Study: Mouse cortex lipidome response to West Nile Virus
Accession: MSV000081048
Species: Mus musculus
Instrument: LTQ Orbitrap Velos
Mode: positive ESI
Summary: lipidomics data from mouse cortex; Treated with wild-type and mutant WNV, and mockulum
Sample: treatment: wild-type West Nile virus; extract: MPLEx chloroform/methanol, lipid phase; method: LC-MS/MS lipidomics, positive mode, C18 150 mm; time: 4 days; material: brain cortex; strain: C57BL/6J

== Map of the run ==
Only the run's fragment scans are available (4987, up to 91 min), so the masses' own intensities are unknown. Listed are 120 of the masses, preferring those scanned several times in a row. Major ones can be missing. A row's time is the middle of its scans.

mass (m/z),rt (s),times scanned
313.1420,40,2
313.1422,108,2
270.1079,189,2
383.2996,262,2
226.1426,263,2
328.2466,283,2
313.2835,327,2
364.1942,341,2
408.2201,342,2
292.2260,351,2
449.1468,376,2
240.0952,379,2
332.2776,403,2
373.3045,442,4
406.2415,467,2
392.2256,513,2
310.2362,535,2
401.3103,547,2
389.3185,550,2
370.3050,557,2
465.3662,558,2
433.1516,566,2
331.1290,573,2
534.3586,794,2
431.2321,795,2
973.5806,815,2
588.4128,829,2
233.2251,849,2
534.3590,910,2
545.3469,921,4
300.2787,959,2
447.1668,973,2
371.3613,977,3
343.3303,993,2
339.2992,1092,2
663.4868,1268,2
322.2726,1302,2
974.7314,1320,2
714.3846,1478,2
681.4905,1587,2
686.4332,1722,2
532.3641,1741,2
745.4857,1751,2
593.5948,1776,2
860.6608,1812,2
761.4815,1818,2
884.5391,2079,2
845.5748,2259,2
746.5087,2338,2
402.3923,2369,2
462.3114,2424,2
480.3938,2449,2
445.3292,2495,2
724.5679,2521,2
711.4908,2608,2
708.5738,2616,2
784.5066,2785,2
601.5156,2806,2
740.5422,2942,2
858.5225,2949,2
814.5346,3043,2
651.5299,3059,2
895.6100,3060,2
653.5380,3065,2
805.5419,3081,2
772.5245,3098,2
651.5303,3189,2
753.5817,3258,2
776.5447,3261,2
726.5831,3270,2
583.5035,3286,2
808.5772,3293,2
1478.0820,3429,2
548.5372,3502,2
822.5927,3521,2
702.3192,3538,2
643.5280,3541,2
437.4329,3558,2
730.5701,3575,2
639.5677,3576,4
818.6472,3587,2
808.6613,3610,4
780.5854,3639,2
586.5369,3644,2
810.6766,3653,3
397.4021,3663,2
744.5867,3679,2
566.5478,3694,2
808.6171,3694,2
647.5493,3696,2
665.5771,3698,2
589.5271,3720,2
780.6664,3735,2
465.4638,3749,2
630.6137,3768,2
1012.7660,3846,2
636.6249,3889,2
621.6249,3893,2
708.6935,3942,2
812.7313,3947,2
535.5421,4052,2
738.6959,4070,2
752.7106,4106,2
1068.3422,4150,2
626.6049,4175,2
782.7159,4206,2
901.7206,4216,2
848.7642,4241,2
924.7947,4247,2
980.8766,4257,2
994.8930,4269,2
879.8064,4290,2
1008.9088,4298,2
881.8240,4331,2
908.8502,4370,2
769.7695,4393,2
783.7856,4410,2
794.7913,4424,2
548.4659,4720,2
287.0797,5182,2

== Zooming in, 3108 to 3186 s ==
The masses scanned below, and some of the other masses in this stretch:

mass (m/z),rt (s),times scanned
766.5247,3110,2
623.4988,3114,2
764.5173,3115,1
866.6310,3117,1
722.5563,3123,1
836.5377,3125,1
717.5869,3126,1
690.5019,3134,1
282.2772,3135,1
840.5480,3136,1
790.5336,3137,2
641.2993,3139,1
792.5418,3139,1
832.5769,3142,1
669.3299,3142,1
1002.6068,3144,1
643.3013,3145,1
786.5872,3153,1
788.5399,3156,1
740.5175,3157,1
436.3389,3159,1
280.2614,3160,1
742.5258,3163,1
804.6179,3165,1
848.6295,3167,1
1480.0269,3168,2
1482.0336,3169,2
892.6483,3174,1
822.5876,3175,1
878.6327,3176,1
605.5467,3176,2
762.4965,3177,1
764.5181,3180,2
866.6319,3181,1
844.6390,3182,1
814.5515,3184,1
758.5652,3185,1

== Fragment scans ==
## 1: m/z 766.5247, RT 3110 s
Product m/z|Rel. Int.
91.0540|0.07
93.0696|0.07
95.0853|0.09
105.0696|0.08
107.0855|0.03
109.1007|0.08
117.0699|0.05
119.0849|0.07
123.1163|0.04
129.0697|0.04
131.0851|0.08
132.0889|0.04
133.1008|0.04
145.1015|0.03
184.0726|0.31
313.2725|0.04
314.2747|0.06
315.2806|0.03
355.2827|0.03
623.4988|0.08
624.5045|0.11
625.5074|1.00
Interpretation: Tentative composition C43H75NO8P+. What was isolated is the M+2 isotope of that ion.

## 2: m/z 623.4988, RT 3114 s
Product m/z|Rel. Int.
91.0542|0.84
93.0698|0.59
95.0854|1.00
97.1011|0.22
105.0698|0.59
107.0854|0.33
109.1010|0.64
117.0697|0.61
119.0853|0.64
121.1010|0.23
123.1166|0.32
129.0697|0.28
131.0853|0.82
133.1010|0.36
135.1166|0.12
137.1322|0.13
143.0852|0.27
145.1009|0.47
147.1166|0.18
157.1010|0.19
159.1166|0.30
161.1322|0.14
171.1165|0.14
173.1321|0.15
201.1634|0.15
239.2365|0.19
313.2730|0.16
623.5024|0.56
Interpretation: Ion formula C41H67O4+; adduct and structure open. Class: Glycerolipids.
Fragment ions:
623.5024 = C41H67O4+ (precursor)
313.2730 = C19H37O3+
239.2365 = C16H31O+
201.1634 = C15H21+
173.1321 = C13H17+
171.1165 = C13H15+
161.1322 = C12H17+
159.1166 = C12H15+
157.1010 = C12H13+
147.1166 = C11H15+
145.1009 = C11H13+
143.0852 = C11H11+
137.1322 = C10H17+
135.1166 = C10H15+
133.1010 = C10H13+
131.0853 = C10H11+
129.0697 = C10H9+
123.1166 = C9H15+
121.1010 = C9H13+
119.0853 = C9H11+
117.0697 = C9H9+
109.1010 = C8H13+
107.0854 = C8H11+
105.0698 = C8H9+
97.1011 = C7H13+
95.0854 = C7H11+
93.0698 = C7H9+
91.0542 = C7H7+

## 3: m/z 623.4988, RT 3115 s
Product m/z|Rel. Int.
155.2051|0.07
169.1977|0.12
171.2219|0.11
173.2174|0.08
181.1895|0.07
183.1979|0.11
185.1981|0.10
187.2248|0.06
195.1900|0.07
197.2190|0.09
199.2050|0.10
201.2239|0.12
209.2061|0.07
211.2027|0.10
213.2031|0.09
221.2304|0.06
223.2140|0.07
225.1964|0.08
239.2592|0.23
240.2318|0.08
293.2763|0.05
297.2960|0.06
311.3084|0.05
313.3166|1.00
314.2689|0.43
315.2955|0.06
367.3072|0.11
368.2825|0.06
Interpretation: Ion formula C41H67O4+; adduct and structure open. This scan alone may not settle the call. Some main peaks are unassigned, so the spectrum may be mixed.

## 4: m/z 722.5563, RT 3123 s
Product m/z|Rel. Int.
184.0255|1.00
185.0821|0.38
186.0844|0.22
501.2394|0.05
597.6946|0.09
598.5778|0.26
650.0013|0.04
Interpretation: Tentative composition C39H79NO8P+. What was isolated is the M+2 isotope of that ion.

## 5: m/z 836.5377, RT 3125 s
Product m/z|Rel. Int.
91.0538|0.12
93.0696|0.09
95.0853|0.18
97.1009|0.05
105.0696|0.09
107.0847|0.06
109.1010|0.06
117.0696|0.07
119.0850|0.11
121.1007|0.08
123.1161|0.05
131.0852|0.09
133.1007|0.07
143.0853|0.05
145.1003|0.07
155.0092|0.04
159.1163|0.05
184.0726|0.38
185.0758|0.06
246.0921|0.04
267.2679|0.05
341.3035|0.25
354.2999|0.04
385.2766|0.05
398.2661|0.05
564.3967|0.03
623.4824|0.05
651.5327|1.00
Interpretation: [M+H]+ of PS 40:6, C46H78NO10P (rule-based lipid annotation).
Fragment ions:
623.4824 = C44H63O2+
341.3035 = C21H41O3+
267.2679 = C18H35O+
159.1163 = C12H15+
155.0092 = C3H8O5P+
145.1003 = C11H13+
143.0853 = C11H11+
133.1007 = C10H13+
131.0852 = C10H11+
123.1161 = C9H15+
121.1007 = C9H13+
119.0850 = C9H11+
117.0696 = C9H9+
109.1010 = C8H13+
107.0847 = C8H11+
105.0696 = C8H9+
97.1009 = C7H13+
95.0853 = C7H11+
93.0696 = C7H9+
91.0538 = C7H7+

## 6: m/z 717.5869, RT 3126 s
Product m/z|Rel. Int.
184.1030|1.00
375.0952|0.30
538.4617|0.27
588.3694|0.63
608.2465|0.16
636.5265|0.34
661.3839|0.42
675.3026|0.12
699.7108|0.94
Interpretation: Ion formula C40H82N2O6P+; adduct and structure open. This scan alone may not settle the call.

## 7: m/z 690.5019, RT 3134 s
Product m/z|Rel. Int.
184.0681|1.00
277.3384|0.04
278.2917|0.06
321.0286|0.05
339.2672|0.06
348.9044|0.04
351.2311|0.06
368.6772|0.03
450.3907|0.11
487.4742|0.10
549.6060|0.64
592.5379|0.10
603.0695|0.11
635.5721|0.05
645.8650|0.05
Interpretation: Ion formula C37H73NO8P+; adduct and structure open.

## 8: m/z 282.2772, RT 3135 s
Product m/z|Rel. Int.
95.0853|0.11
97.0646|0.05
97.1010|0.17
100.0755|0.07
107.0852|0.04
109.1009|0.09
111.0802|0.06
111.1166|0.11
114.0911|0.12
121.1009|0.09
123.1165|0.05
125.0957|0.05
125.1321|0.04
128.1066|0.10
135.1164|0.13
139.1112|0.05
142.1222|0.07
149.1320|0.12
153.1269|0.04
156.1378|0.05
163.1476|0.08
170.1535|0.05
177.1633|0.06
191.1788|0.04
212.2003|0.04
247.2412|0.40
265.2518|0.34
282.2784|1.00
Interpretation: A weak lead: FA 18:1 amide, C18H35NO, [M+H]+.
Fragment ions:
282.2784 = C18H36NO+ (precursor)
265.2518 = C18H33O+ (loss of NH3)
247.2412 = C18H31+ (loss of H2O + NH3)
212.2003 = C13H26NO+ (loss of C5H10)
170.1535 = C10H20NO+
156.1378 = C9H18NO+
153.1269 = C10H17O+
149.1320 = C11H17+
142.1222 = C8H16NO+
139.1112 = C9H15O+
135.1164 = C10H15+
128.1066 = C7H14NO+
125.1321 = C9H17+
125.0957 = C8H13O+
123.1165 = C9H15+
121.1009 = C9H13+
114.0911 = C6H12NO+
111.1166 = C8H15+
111.0802 = C7H11O+
109.1009 = C8H13+
107.0852 = C8H11+
100.0755 = C5H10NO+
97.1010 = C7H13+
97.0646 = C6H9O+
95.0853 = C7H11+

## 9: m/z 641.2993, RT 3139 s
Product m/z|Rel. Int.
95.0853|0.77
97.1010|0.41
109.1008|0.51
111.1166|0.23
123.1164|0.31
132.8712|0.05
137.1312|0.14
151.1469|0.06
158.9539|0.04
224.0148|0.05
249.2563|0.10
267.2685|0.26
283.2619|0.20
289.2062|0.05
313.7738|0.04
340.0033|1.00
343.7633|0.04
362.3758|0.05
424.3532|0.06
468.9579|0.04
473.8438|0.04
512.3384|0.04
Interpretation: Low-mass fragments fit 123.1164 C9H15+, 111.1166 C8H15+, 109.1008 C8H13+, 97.1010 C7H13+, 95.0853 C7H11+. No formula scored well. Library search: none.

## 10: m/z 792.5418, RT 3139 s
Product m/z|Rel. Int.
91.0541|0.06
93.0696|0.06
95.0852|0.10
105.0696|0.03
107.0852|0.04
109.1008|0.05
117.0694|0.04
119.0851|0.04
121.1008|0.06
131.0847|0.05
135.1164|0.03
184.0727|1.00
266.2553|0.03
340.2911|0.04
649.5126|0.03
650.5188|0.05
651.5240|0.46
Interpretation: Losses from the precursor: C2H8NO4P to 651.5240. Low-mass fragments fit 131.0847 C10H11+, 121.1008 C9H13+, 109.1008 C8H13+, 95.0852 C7H11+, 93.0696 C7H9+, 91.0541 C7H7+. No formula scored well. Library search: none.

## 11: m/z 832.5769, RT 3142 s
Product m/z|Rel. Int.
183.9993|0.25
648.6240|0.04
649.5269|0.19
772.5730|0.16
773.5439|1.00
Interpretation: A weak lead: PC 40:7, C48H82NO8P, [M+H]+. This scan alone may not settle the call.
Fragment ions:
773.5439 = C46H78O7P+ (loss of C2H5NO)
183.9993 = C3H7NO6P+

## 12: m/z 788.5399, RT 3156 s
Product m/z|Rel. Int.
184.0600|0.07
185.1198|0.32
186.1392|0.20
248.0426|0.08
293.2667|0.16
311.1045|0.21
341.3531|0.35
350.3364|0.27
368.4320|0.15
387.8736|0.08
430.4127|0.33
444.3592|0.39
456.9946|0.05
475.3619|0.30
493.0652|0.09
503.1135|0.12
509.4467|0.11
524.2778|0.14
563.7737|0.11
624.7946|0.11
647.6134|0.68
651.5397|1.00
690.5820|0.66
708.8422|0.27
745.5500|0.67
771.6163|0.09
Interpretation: Tentative composition C42H79NO10P+. This scan alone may not settle the call.

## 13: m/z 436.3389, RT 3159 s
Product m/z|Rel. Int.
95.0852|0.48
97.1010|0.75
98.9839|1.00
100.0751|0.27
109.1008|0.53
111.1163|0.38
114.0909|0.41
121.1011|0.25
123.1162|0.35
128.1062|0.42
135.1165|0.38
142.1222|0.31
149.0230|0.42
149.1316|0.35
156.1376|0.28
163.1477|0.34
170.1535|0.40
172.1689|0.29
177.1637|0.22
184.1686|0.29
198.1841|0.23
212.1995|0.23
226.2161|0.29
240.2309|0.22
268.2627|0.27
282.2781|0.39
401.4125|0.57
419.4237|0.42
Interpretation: Low-mass fragments fit 170.1535 C10H20NO+, 163.1477 C12H19+, 149.1316 C11H17+, 142.1222 C8H16NO+, 135.1165 C10H15+, 123.1162 C9H15+, 121.1011 C9H13+, 114.0909 C6H12NO+, 111.1163 C8H15+, 109.1008 C8H13+, 97.1010 C7H13+, 95.0852 C7H11+. No formula scored well. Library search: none.

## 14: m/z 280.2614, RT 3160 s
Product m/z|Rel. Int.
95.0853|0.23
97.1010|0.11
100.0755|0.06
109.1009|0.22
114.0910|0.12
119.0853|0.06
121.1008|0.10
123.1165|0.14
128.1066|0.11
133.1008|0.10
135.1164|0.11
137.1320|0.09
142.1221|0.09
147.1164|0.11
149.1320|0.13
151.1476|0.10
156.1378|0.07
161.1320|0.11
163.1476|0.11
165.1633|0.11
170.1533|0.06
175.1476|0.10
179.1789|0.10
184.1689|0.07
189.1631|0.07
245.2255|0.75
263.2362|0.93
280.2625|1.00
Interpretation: Probably FA 18:2 amide, C18H33NO, as [M+H]+.
Fragment ions:
280.2625 = C18H34NO+ (precursor)
263.2362 = C18H31O+ (loss of NH3)
245.2255 = C18H29+ (loss of H2O + NH3)
184.1689 = C11H22NO+ (loss of C7H12)
179.1789 = C13H23+
170.1533 = C10H20NO+
165.1633 = C12H21+
163.1476 = C12H19+
156.1378 = C9H18NO+
151.1476 = C11H19+
149.1320 = C11H17+
147.1164 = C11H15+
142.1221 = C8H16NO+
137.1320 = C10H17+
135.1164 = C10H15+
133.1008 = C10H13+
128.1066 = C7H14NO+
123.1165 = C9H15+
121.1008 = C9H13+
119.0853 = C9H11+
114.0910 = C6H12NO+
109.1009 = C8H13+
100.0755 = C5H10NO+
97.1010 = C7H13+
95.0853 = C7H11+

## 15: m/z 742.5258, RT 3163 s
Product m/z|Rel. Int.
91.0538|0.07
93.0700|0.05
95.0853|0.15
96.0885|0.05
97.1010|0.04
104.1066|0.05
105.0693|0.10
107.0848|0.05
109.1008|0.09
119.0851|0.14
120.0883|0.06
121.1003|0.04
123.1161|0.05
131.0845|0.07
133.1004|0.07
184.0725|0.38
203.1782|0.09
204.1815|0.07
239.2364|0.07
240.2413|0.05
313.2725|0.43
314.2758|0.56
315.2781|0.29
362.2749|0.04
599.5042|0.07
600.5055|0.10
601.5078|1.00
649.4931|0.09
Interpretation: Tentative composition C41H75NO8P+. What was isolated is the M+2 isotope of that ion.

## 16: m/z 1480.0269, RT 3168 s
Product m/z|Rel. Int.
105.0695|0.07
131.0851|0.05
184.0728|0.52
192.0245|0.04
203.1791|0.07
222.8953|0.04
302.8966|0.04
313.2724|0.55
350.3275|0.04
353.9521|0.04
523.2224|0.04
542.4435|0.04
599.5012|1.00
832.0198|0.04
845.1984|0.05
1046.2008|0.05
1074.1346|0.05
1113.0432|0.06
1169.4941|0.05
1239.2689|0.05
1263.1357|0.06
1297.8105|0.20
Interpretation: Ion formula C82H149N2O16P2+; adduct and structure open. This ion alone may not settle the call. Some main peaks are unassigned, so the spectrum may be mixed.

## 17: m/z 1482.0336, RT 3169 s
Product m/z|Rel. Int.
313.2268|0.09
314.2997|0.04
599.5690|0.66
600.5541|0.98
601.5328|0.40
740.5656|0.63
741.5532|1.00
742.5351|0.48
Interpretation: Tentative composition C83H151O17P2+. This scan alone may not settle the call. Some main peaks are unassigned, so the spectrum may be mixed.

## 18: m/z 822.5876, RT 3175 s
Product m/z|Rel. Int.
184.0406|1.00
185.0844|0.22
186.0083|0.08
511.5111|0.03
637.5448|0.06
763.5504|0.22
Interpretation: Tentative composition C47H83NO8P+. What was isolated is the M+2 isotope of that ion.

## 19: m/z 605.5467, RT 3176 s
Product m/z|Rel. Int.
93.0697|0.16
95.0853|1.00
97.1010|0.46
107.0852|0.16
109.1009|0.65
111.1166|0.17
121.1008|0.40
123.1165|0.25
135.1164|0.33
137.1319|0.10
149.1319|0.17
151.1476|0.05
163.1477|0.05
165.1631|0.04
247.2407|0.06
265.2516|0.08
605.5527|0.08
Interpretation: C39H73O4+; most likely C39H74O5 as [M+H-H2O]+. No structure assigned. Class: Glycerolipids.
Fragment ions:
605.5527 = C39H73O4+ (precursor)
265.2516 = C18H33O+
247.2407 = C18H31+
165.1631 = C12H21+
163.1477 = C12H19+
151.1476 = C11H19+
149.1319 = C11H17+
137.1319 = C10H17+
135.1164 = C10H15+
123.1165 = C9H15+
121.1008 = C9H13+
111.1166 = C8H15+
109.1009 = C8H13+
107.0852 = C8H11+
97.1010 = C7H13+
95.0853 = C7H11+
93.0697 = C7H9+

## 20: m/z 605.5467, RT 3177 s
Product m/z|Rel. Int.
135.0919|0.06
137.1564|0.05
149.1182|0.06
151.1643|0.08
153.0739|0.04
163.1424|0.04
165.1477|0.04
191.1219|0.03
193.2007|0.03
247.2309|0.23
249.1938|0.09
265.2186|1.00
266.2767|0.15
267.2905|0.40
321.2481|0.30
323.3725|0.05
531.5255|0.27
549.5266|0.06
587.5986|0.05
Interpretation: Ion formula C39H73O4+; adduct and structure open. This scan alone may not settle the call.

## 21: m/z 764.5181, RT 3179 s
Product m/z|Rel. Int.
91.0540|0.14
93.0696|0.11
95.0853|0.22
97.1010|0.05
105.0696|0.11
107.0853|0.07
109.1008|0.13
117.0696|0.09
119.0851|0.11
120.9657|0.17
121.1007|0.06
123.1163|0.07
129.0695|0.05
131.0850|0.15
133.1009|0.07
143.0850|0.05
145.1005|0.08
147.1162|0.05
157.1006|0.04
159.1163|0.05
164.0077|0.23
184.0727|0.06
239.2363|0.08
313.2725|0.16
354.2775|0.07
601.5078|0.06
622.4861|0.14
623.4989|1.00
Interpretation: Ion formula C43H75NO8P+; adduct and structure open.

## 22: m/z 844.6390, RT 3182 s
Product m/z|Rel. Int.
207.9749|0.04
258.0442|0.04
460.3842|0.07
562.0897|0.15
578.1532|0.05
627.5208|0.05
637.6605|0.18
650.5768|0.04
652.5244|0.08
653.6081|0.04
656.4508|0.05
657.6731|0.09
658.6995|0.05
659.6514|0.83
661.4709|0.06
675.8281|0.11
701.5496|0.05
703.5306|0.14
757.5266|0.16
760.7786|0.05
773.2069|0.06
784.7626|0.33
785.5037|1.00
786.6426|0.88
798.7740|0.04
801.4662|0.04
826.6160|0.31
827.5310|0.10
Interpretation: Tentative composition C47H91NO9P+. This scan alone may not settle the call.

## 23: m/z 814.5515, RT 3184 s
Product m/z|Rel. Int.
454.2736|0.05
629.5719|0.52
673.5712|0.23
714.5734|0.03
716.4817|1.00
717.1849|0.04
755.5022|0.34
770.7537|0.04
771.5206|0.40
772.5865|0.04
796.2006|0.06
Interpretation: A weak lead: PS 36:0, C42H82NO10P, [M+Na]+. This scan alone may not settle the call.
Fragment ions:
673.5712 = C41H78NaO5+

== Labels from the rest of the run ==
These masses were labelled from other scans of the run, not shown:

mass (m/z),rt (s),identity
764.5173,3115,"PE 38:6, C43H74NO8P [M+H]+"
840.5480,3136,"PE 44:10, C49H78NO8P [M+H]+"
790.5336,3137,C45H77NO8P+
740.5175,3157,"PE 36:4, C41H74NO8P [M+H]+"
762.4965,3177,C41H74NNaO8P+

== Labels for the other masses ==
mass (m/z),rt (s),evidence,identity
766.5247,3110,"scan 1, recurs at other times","perhaps an isotope peak of C43H75NO8P+ (perhaps background, or a peak's tail)"
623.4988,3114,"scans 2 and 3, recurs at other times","C41H67O4+ (perhaps background, or a peak's tail)"
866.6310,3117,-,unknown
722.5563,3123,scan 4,perhaps an isotope peak of C39H79NO8P+
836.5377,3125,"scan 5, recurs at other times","PS 40:6, C46H78NO10P [M+H]+ (perhaps background, or a peak's tail)"
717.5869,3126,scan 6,probably C40H82N2O6P+
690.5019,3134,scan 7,probably C37H73NO8P+
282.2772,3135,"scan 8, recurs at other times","tentatively FA 18:1 amide, C18H35NO [M+H]+, usually a lab contaminant (perhaps background, or a peak's tail)"
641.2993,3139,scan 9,unknown
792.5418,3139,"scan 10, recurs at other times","unknown (perhaps background, or a peak's tail)"
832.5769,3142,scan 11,"tentatively PC 40:7, C48H82NO8P [M+H]+"
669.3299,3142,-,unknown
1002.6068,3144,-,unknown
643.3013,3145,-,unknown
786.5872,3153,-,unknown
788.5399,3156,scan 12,tentatively C42H79NO10P+
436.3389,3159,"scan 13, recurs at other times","unknown (perhaps background, or a peak's tail)"
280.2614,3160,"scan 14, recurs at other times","likely FA 18:2 amide, C18H33NO [M+H]+ (perhaps background, or a peak's tail)"
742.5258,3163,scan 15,perhaps an isotope peak of C41H75NO8P+
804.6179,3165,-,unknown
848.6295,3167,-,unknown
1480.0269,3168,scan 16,probably C82H149N2O16P2+ (the spectrum may be mixed)
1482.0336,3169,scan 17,tentatively C83H151O17P2+ (the spectrum may be mixed)
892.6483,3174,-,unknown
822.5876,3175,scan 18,perhaps an isotope peak of C47H83NO8P+
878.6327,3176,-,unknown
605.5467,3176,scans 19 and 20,probably C39H74O5 [M+H-H2O]+
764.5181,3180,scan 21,probably C43H75NO8P+
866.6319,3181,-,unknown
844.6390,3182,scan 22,tentatively C47H91NO9P+
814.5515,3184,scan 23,"tentatively PS 36:0, C42H82NO10P [M+Na]+"
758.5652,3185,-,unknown